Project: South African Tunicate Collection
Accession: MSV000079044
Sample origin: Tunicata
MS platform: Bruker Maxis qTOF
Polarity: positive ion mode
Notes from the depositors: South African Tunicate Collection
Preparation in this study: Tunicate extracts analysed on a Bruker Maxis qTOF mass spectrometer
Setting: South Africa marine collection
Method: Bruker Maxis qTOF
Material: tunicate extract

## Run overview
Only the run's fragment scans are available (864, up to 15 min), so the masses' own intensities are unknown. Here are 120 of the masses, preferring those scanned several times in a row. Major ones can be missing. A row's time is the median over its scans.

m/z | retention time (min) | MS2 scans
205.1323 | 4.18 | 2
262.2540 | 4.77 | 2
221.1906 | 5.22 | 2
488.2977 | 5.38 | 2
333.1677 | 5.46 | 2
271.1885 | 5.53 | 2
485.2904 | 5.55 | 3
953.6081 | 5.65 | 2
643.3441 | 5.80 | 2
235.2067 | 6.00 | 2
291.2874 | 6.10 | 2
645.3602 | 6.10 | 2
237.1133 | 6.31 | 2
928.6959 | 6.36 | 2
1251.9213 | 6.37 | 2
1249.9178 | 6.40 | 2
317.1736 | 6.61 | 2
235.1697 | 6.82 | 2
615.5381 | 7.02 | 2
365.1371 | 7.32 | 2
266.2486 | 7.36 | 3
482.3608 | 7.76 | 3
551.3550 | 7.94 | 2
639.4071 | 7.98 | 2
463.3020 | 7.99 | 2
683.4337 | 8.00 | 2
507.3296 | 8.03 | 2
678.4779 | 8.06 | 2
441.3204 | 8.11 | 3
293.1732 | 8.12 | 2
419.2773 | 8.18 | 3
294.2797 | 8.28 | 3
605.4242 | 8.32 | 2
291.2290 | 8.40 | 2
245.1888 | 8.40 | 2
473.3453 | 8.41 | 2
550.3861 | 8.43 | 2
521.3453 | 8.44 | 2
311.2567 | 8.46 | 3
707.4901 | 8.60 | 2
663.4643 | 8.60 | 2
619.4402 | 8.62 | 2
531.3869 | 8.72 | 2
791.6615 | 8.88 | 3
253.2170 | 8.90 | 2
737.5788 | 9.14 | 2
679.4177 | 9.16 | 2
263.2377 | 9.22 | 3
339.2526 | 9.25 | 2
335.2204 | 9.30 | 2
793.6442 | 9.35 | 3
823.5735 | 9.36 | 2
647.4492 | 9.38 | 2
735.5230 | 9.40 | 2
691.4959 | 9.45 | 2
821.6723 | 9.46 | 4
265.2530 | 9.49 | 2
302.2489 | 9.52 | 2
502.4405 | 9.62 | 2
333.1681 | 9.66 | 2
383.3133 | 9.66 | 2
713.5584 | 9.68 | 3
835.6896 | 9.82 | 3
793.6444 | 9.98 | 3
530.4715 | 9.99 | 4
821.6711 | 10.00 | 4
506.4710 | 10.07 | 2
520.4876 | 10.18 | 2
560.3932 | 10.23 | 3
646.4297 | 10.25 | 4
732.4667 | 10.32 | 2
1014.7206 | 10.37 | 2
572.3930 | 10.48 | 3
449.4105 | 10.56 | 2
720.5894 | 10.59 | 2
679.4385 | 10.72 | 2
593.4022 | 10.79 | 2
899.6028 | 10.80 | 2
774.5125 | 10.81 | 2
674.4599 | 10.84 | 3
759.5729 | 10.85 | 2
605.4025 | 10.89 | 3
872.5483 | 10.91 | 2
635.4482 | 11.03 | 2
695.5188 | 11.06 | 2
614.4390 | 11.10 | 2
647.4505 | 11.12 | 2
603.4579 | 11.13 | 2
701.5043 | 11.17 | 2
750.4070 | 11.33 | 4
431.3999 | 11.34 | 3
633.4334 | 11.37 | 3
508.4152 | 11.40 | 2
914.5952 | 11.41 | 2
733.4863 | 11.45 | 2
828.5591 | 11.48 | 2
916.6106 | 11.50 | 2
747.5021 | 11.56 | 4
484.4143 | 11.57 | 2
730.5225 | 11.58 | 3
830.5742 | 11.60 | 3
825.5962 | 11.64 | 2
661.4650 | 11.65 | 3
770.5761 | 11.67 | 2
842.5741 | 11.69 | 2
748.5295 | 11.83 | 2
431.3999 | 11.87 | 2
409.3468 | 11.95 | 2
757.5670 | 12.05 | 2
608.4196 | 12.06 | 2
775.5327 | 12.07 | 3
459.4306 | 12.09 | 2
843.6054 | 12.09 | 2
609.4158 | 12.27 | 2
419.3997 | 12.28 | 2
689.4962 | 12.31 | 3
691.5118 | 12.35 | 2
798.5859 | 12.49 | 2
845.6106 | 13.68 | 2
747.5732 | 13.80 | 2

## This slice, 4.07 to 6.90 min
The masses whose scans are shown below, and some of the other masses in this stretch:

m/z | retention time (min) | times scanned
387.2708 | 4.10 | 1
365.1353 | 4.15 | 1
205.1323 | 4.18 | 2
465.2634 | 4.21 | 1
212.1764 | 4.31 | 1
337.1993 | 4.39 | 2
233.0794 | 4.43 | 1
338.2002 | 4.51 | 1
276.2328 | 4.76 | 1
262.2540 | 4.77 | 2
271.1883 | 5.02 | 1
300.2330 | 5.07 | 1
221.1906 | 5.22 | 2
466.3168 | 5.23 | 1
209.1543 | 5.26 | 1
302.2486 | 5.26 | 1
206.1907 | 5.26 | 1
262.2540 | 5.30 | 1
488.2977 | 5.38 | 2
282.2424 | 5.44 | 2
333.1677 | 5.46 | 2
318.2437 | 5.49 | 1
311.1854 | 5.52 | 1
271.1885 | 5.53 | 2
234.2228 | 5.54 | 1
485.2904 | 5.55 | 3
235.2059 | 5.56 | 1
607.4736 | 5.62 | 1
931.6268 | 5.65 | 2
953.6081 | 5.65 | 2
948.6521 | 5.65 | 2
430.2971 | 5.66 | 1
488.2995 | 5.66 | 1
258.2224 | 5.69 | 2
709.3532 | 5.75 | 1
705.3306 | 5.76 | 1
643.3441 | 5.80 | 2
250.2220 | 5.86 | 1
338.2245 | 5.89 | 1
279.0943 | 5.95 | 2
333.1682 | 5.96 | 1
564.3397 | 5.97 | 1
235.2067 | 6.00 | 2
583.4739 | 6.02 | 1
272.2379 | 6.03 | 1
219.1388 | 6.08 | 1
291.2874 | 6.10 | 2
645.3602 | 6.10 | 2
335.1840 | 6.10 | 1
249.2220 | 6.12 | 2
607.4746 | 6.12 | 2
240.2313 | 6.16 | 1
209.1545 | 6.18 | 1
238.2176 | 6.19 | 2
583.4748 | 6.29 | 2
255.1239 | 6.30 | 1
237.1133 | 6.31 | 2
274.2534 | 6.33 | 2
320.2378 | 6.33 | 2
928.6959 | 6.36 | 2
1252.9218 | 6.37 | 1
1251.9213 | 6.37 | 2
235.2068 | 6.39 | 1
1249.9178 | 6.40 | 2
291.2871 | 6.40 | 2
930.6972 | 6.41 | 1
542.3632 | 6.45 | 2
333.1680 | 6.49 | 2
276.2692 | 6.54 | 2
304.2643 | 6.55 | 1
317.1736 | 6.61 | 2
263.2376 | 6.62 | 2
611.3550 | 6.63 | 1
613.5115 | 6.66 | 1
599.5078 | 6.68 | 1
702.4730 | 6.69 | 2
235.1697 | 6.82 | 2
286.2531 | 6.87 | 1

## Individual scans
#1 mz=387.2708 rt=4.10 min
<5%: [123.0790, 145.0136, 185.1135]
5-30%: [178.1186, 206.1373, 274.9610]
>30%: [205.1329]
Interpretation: Ion formula C20H36N4NaO2+; adduct and structure open.
Fragment ions:
- 123.0790: C6H12NaO+

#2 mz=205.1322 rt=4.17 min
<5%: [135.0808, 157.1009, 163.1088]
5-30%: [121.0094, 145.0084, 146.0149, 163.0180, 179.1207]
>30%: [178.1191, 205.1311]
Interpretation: Ion formula probably C10H18N2NaO+. A better scan would help confirm this.

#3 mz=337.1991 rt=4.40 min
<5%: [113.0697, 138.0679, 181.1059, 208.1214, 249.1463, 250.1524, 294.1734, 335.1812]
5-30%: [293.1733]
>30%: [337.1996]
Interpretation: Likely C1CN(c2nc(N3CCOCC3)nc(N3CCOCC3)n2)CCO1 (C15H24N6O3, [M+H]+).
Fragment ions:
- 249.1463: C11H17N6O+
- 293.1733: C13H21N6O2+
- 337.1996: C15H25N6O3+ (precursor)
Ranked candidates for C15H24N6O3 [M+H]+:
- 0.72 C1CN(c2nc(N3CCOCC3)nc(N3CCOCC3)n2)CCO1
- 0.04 4-(3,5-dimorpholin-4-yl-1,2,4-triazin-6-yl)morpholine, C1CN(c2nnc(N3CCOCC3)c(N3CCOCC3)n2)CCO1
- 0.24 other

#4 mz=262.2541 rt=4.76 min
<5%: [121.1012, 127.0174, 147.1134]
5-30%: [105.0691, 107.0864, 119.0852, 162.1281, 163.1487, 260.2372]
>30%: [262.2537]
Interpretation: Ion formula probably C18H32N+.

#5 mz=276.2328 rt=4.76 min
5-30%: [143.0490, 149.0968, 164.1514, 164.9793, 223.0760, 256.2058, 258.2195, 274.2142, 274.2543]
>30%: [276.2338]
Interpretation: C18H30NO+; most likely C18H29NO as [M+H]+. No structure assigned.

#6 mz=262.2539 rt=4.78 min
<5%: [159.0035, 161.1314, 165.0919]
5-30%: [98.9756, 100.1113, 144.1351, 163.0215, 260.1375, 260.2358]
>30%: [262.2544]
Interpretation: Small ions: 100.1113 C6H14N+.

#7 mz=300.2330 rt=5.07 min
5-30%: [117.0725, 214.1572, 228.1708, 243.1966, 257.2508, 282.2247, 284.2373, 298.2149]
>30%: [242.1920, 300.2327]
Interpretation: Neutral losses: H2O to 282.2247. Formula candidates: C20H30NO+, score 0.86.

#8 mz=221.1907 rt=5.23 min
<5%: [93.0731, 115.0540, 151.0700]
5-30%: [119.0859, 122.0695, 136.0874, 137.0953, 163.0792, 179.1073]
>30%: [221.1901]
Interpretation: Ion formula probably C15H25O+.

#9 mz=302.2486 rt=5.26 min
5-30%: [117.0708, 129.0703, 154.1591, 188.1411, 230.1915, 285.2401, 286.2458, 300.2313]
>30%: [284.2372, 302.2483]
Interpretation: C20H32NO+; most likely C20H31NO as [M+H]+. No structure assigned.
Fragment ions:
- 117.0708: C9H9+
- 129.0703: C10H9+
- 154.1591: C10H20N+
- 230.1915: C16H24N+
- 284.2372: C20H30N+
- 302.2483: C20H32NO+ (precursor)
Ranked candidates for C20H31NO [M+H]+:
- 0.31 CC12CCC3C(CCC4CC(O)CCC43C)C1CCC2C#N
- 0.13 CC12CCC3C(CCC4(C)C(C#N)CCC34)C1CCC(O)C2
- 0.56 other

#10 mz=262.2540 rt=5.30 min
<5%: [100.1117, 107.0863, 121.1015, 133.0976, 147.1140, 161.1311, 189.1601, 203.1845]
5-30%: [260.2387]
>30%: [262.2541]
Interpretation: Ion formula probably C18H32N+.

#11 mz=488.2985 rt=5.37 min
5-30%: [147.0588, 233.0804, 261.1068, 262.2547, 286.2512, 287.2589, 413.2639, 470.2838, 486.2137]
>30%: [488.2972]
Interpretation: Ion formula probably C26H43NNaO6+.
Fragment ions:
- 262.2547: C18H32N+
- 287.2589: C17H35O3+
- 413.2639: C24H38NaO4+

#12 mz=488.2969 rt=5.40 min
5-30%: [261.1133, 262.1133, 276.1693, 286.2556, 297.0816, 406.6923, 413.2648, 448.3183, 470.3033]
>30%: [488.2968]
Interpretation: Ion formula C26H43NNaO6+; adduct and structure open. A better scan would help confirm this.

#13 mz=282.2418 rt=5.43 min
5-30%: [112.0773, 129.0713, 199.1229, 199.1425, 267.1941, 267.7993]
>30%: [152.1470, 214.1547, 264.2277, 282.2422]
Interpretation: Ion formula C17H32NO2+; adduct and structure open. A better scan would help confirm this. Much of the strong signal is not assigned to this ion.

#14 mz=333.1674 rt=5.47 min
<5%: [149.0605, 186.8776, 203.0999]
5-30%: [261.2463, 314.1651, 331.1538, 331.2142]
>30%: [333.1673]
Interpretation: Ion formula probably C17H26NaO5+. A better scan would help confirm this.

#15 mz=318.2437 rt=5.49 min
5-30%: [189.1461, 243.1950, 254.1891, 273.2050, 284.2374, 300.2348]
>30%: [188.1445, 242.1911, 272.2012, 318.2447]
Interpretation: C20H32NO2+; most likely C20H31NO2 as [M+H]+. No structure assigned.
Fragment ions:
- 188.1445: C13H18N+
- 242.1911: C17H24N+
- 254.1891: C18H24N+
- 272.2012: C18H26NO+
- 300.2348: C20H30NO+
- 318.2447: C20H32NO2+ (precursor)

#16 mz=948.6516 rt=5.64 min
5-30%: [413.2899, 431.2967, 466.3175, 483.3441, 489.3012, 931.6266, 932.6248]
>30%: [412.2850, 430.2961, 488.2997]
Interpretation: Tentatively glycocholic acid, CC(CCC(=O)NCC(=O)O)C1CCC2C3C(O)CC4CC(O)CCC4(C)C3CC(O)C12C or a related isomer (C26H43NO6, [2M+NH4]+). Likely class: Steroids and steroid derivatives. This ion alone may not settle the call.
Fragment ions:
- 412.2850: C26H38NO3+
- 430.2961: C26H40NO4+
- 466.3175: C26H44NO6+
- 931.6266: C52H87N2O12+
- 932.6248: C51H86N3O12+

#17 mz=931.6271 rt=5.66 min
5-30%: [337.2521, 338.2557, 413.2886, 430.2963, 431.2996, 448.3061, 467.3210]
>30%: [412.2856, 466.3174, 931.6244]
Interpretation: Comes out with scan 16, and the two masses fit one molecule, C26H43NO6, as [2M+NH4]+ there and [2M+H]+ here. So this ion is probably C52H87N2O12+.
Fragment ions:
- 412.2856: C26H38NO3+
- 430.2963: C26H40NO4+
- 448.3061: C26H42NO5+
- 466.3174: C26H44NO6+
- 931.6244: C52H87N2O12+ (precursor)

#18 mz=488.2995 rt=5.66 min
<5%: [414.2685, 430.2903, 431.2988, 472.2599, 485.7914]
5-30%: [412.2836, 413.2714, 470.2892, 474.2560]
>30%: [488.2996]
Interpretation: Appears at about the same time as scan 16, and the two masses fit one molecule, C26H43NO6, as [2M+NH4]+ there and [M+Na]+ here. Tentatively glycocholic acid, CC(CCC(=O)NCC(=O)O)C1CCC2C3C(O)CC4CC(O)CCC4(C)C3CC(O)C12C or a related isomer (C26H43NO6, [M+Na]+).
Fragment ions:
- 413.2714: C26H37O4+
- 430.2903: C24H41NNaO4+
- 470.2892: C26H41NNaO5+
- 488.2996: C26H43NNaO6+ (precursor)

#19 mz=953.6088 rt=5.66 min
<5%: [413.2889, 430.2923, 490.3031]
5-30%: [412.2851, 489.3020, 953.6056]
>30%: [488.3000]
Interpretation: Elutes with scan 16, and the two masses fit one molecule, C26H43NO6, as [2M+NH4]+ there and [2M+Na]+ here. That would make the ion C52H86N2NaO12+.
Fragment ions:
- 430.2923: C24H41NNaO4+
- 953.6056: C52H86N2NaO12+ (precursor)

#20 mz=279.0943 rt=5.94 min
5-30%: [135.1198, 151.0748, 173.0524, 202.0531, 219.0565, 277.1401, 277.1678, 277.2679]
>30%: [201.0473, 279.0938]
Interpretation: [M+H]+ of C18H15OP; best candidate, uncertain: Triphenylphosphine oxide, O=P(c1ccccc1)(c1ccccc1)c1ccccc1.

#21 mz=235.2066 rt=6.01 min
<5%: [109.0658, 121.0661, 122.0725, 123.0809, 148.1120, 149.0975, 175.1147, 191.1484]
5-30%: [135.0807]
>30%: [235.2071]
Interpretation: Ion formula probably C16H27O+. A better scan would help confirm this.

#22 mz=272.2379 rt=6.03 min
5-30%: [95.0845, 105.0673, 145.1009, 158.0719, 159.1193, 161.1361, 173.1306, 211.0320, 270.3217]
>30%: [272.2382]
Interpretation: Ion formula probably C19H30N+.

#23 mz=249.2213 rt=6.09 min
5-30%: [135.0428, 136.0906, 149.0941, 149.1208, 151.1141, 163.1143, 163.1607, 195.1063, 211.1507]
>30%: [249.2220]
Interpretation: Ion formula probably C17H29O+. A better scan would help confirm this.

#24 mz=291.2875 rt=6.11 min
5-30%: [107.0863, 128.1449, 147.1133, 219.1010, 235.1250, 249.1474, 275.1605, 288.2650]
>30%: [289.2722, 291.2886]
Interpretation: No confident match or formula.

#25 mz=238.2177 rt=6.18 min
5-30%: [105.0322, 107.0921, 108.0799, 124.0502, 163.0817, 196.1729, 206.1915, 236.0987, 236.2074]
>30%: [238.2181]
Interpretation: Ion formula probably C15H28NO+. A better scan would help confirm this.

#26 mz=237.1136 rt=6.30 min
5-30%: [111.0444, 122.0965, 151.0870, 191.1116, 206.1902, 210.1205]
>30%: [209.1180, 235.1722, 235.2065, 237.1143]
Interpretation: Ion formula probably C13H17O4+. A better scan would help confirm this.

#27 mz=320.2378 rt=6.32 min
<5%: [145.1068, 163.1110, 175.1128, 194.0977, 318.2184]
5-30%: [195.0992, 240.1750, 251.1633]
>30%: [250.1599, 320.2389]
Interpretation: Formula candidates: C23H30N+, score 0.42.

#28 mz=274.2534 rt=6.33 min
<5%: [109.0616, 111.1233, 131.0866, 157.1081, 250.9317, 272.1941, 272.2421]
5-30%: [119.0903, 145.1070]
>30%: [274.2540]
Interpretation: Ion formula probably C19H32N+. A better scan would help confirm this.

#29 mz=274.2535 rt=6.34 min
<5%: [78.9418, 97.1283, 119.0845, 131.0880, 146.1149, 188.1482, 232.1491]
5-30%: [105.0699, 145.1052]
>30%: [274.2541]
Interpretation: Ion formula probably C19H32N+.

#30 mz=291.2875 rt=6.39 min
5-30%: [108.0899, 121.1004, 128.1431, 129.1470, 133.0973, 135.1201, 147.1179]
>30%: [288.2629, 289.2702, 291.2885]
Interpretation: Unassigned.

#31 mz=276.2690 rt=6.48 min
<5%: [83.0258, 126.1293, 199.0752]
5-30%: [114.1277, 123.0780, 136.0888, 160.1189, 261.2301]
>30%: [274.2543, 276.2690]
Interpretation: Small ions: 126.1293 C8H16N+, 114.1277 C7H16N+. Formula candidates: C19H34N+, score 0.11.

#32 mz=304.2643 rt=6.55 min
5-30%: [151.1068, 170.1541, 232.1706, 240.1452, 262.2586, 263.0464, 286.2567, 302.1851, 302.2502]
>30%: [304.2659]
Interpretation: Ion formula probably C20H34NO+.

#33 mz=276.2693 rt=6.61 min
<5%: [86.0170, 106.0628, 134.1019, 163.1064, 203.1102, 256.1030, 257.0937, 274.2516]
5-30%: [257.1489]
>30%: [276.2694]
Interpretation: Ion formula probably C19H34N+.

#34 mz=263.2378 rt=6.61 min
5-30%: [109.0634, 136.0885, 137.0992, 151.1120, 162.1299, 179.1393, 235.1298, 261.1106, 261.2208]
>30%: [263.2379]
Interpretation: Ion formula probably C18H31O+. A better scan would help confirm this.

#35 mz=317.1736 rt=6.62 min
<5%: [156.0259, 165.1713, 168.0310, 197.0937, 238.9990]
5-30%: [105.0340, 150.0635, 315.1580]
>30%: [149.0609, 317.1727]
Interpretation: Ion formula probably C17H26NaO4+.
Fragment ions:
- 105.0340: C7H5O+
- 149.0609: C9H9O2+
- 197.0937: C12H14NaO+
- 317.1727: C17H26NaO4+ (precursor)

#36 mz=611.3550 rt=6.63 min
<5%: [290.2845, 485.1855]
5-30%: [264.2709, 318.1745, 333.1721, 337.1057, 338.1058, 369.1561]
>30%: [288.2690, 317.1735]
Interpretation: Ion formula probably C34H52NaO8+.
Fragment ions:
- 333.1721: C19H25O5+
- 337.1057: C18H18NaO5+
- 369.1561: C18H25O8+

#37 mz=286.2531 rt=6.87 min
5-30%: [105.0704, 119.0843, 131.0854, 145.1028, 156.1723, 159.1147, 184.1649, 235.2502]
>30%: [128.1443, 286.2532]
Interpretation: C20H32N+; most likely C20H31N as [M+H]+. No structure assigned.

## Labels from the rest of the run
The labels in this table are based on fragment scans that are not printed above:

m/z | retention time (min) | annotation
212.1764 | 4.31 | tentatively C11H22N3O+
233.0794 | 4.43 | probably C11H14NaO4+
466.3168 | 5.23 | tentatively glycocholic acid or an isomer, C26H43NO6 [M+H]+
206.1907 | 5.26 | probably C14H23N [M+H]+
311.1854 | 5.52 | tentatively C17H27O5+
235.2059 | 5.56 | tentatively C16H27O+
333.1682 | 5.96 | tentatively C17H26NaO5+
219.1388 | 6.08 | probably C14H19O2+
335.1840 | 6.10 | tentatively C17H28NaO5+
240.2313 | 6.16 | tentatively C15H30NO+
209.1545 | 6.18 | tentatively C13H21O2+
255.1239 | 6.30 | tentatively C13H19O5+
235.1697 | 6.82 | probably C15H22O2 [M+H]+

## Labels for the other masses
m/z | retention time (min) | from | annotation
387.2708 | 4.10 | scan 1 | C20H36N4NaO2+
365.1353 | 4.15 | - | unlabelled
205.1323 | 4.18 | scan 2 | tentatively C10H18N2NaO+
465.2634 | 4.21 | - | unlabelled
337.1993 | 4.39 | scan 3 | likely C1CN(c2nc(N3CCOCC3)nc(N3CCOCC3)n2)CCO1, C15H24N6O3 [M+H]+, usually a lab contaminant
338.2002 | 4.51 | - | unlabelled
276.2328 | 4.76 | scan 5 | probably C18H29NO [M+H]+
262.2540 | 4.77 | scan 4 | tentatively C18H32N+
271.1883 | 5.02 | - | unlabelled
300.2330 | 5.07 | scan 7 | unlabelled
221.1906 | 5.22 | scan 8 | tentatively C15H25O+
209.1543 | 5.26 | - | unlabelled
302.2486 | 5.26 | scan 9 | probably C20H31NO [M+H]+
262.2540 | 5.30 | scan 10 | tentatively C18H32N+
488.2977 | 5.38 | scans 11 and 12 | tentatively C26H43NNaO6+
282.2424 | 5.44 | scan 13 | probably C17H32NO2+ (the spectrum may be mixed)
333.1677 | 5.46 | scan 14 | tentatively C17H26NaO5+
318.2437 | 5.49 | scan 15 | probably C20H31NO2 [M+H]+
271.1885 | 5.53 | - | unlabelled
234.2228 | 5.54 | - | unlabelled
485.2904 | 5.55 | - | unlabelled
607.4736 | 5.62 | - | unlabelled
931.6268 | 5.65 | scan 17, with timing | probably [2M+H]+ of the molecule that gives 488.2995 (tentatively glycocholic acid or an isomer)
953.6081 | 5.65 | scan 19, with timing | probably [2M+Na]+ of the molecule that gives 488.2995 (tentatively glycocholic acid or an isomer)
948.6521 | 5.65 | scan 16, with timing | probably [2M+NH4]+ of the molecule that gives 488.2995 (tentatively glycocholic acid or an isomer)
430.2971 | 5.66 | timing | probably [M+H-2H2O]+ of the molecule that gives 488.2995 (tentatively glycocholic acid or an isomer)
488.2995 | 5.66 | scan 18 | tentatively glycocholic acid or an isomer, C26H43NO6 [M+Na]+
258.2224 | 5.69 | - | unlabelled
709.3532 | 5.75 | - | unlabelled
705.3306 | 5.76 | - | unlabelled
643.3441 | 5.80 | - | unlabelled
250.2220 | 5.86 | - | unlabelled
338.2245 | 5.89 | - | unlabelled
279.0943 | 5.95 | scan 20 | tentatively Triphenylphosphine oxide, C18H15OP [M+H]+, usually a lab contaminant
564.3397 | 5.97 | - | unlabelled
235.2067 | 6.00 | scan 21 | tentatively C16H27O+
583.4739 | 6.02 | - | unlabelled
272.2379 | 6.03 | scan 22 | tentatively C19H30N+
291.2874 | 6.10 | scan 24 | unlabelled
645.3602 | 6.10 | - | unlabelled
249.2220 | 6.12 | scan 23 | tentatively C17H29O+
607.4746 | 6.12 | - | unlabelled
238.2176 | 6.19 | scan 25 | tentatively C15H28NO+
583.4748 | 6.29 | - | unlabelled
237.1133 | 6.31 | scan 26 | tentatively C13H17O4+
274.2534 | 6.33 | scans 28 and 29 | tentatively C19H32N+
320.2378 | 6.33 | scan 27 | unlabelled
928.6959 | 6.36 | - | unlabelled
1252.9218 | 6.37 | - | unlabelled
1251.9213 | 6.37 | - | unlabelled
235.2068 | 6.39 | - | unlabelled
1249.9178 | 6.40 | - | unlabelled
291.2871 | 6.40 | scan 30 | unlabelled
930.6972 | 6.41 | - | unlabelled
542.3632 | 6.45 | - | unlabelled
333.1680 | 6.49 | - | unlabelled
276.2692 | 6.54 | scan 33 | tentatively C19H34N+
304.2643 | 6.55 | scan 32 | tentatively C20H34NO+
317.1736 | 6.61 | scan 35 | tentatively C17H26NaO4+
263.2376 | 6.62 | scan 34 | tentatively C18H31O+
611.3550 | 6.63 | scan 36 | tentatively C34H52NaO8+
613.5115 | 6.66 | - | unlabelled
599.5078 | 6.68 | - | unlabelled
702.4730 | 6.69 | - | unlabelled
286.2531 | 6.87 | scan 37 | probably C20H31N [M+H]+

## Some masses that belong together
- At 5.66 min, 5 masses probably come from one molecule, tentatively glycocholic acid or an isomer (C26H43NO6): 488.2995 [M+Na]+, 430.2971 [M+H-2H2O]+, 931.6268 [2M+H]+, 953.6081 [2M+Na]+ and 948.6521 [2M+NH4]+.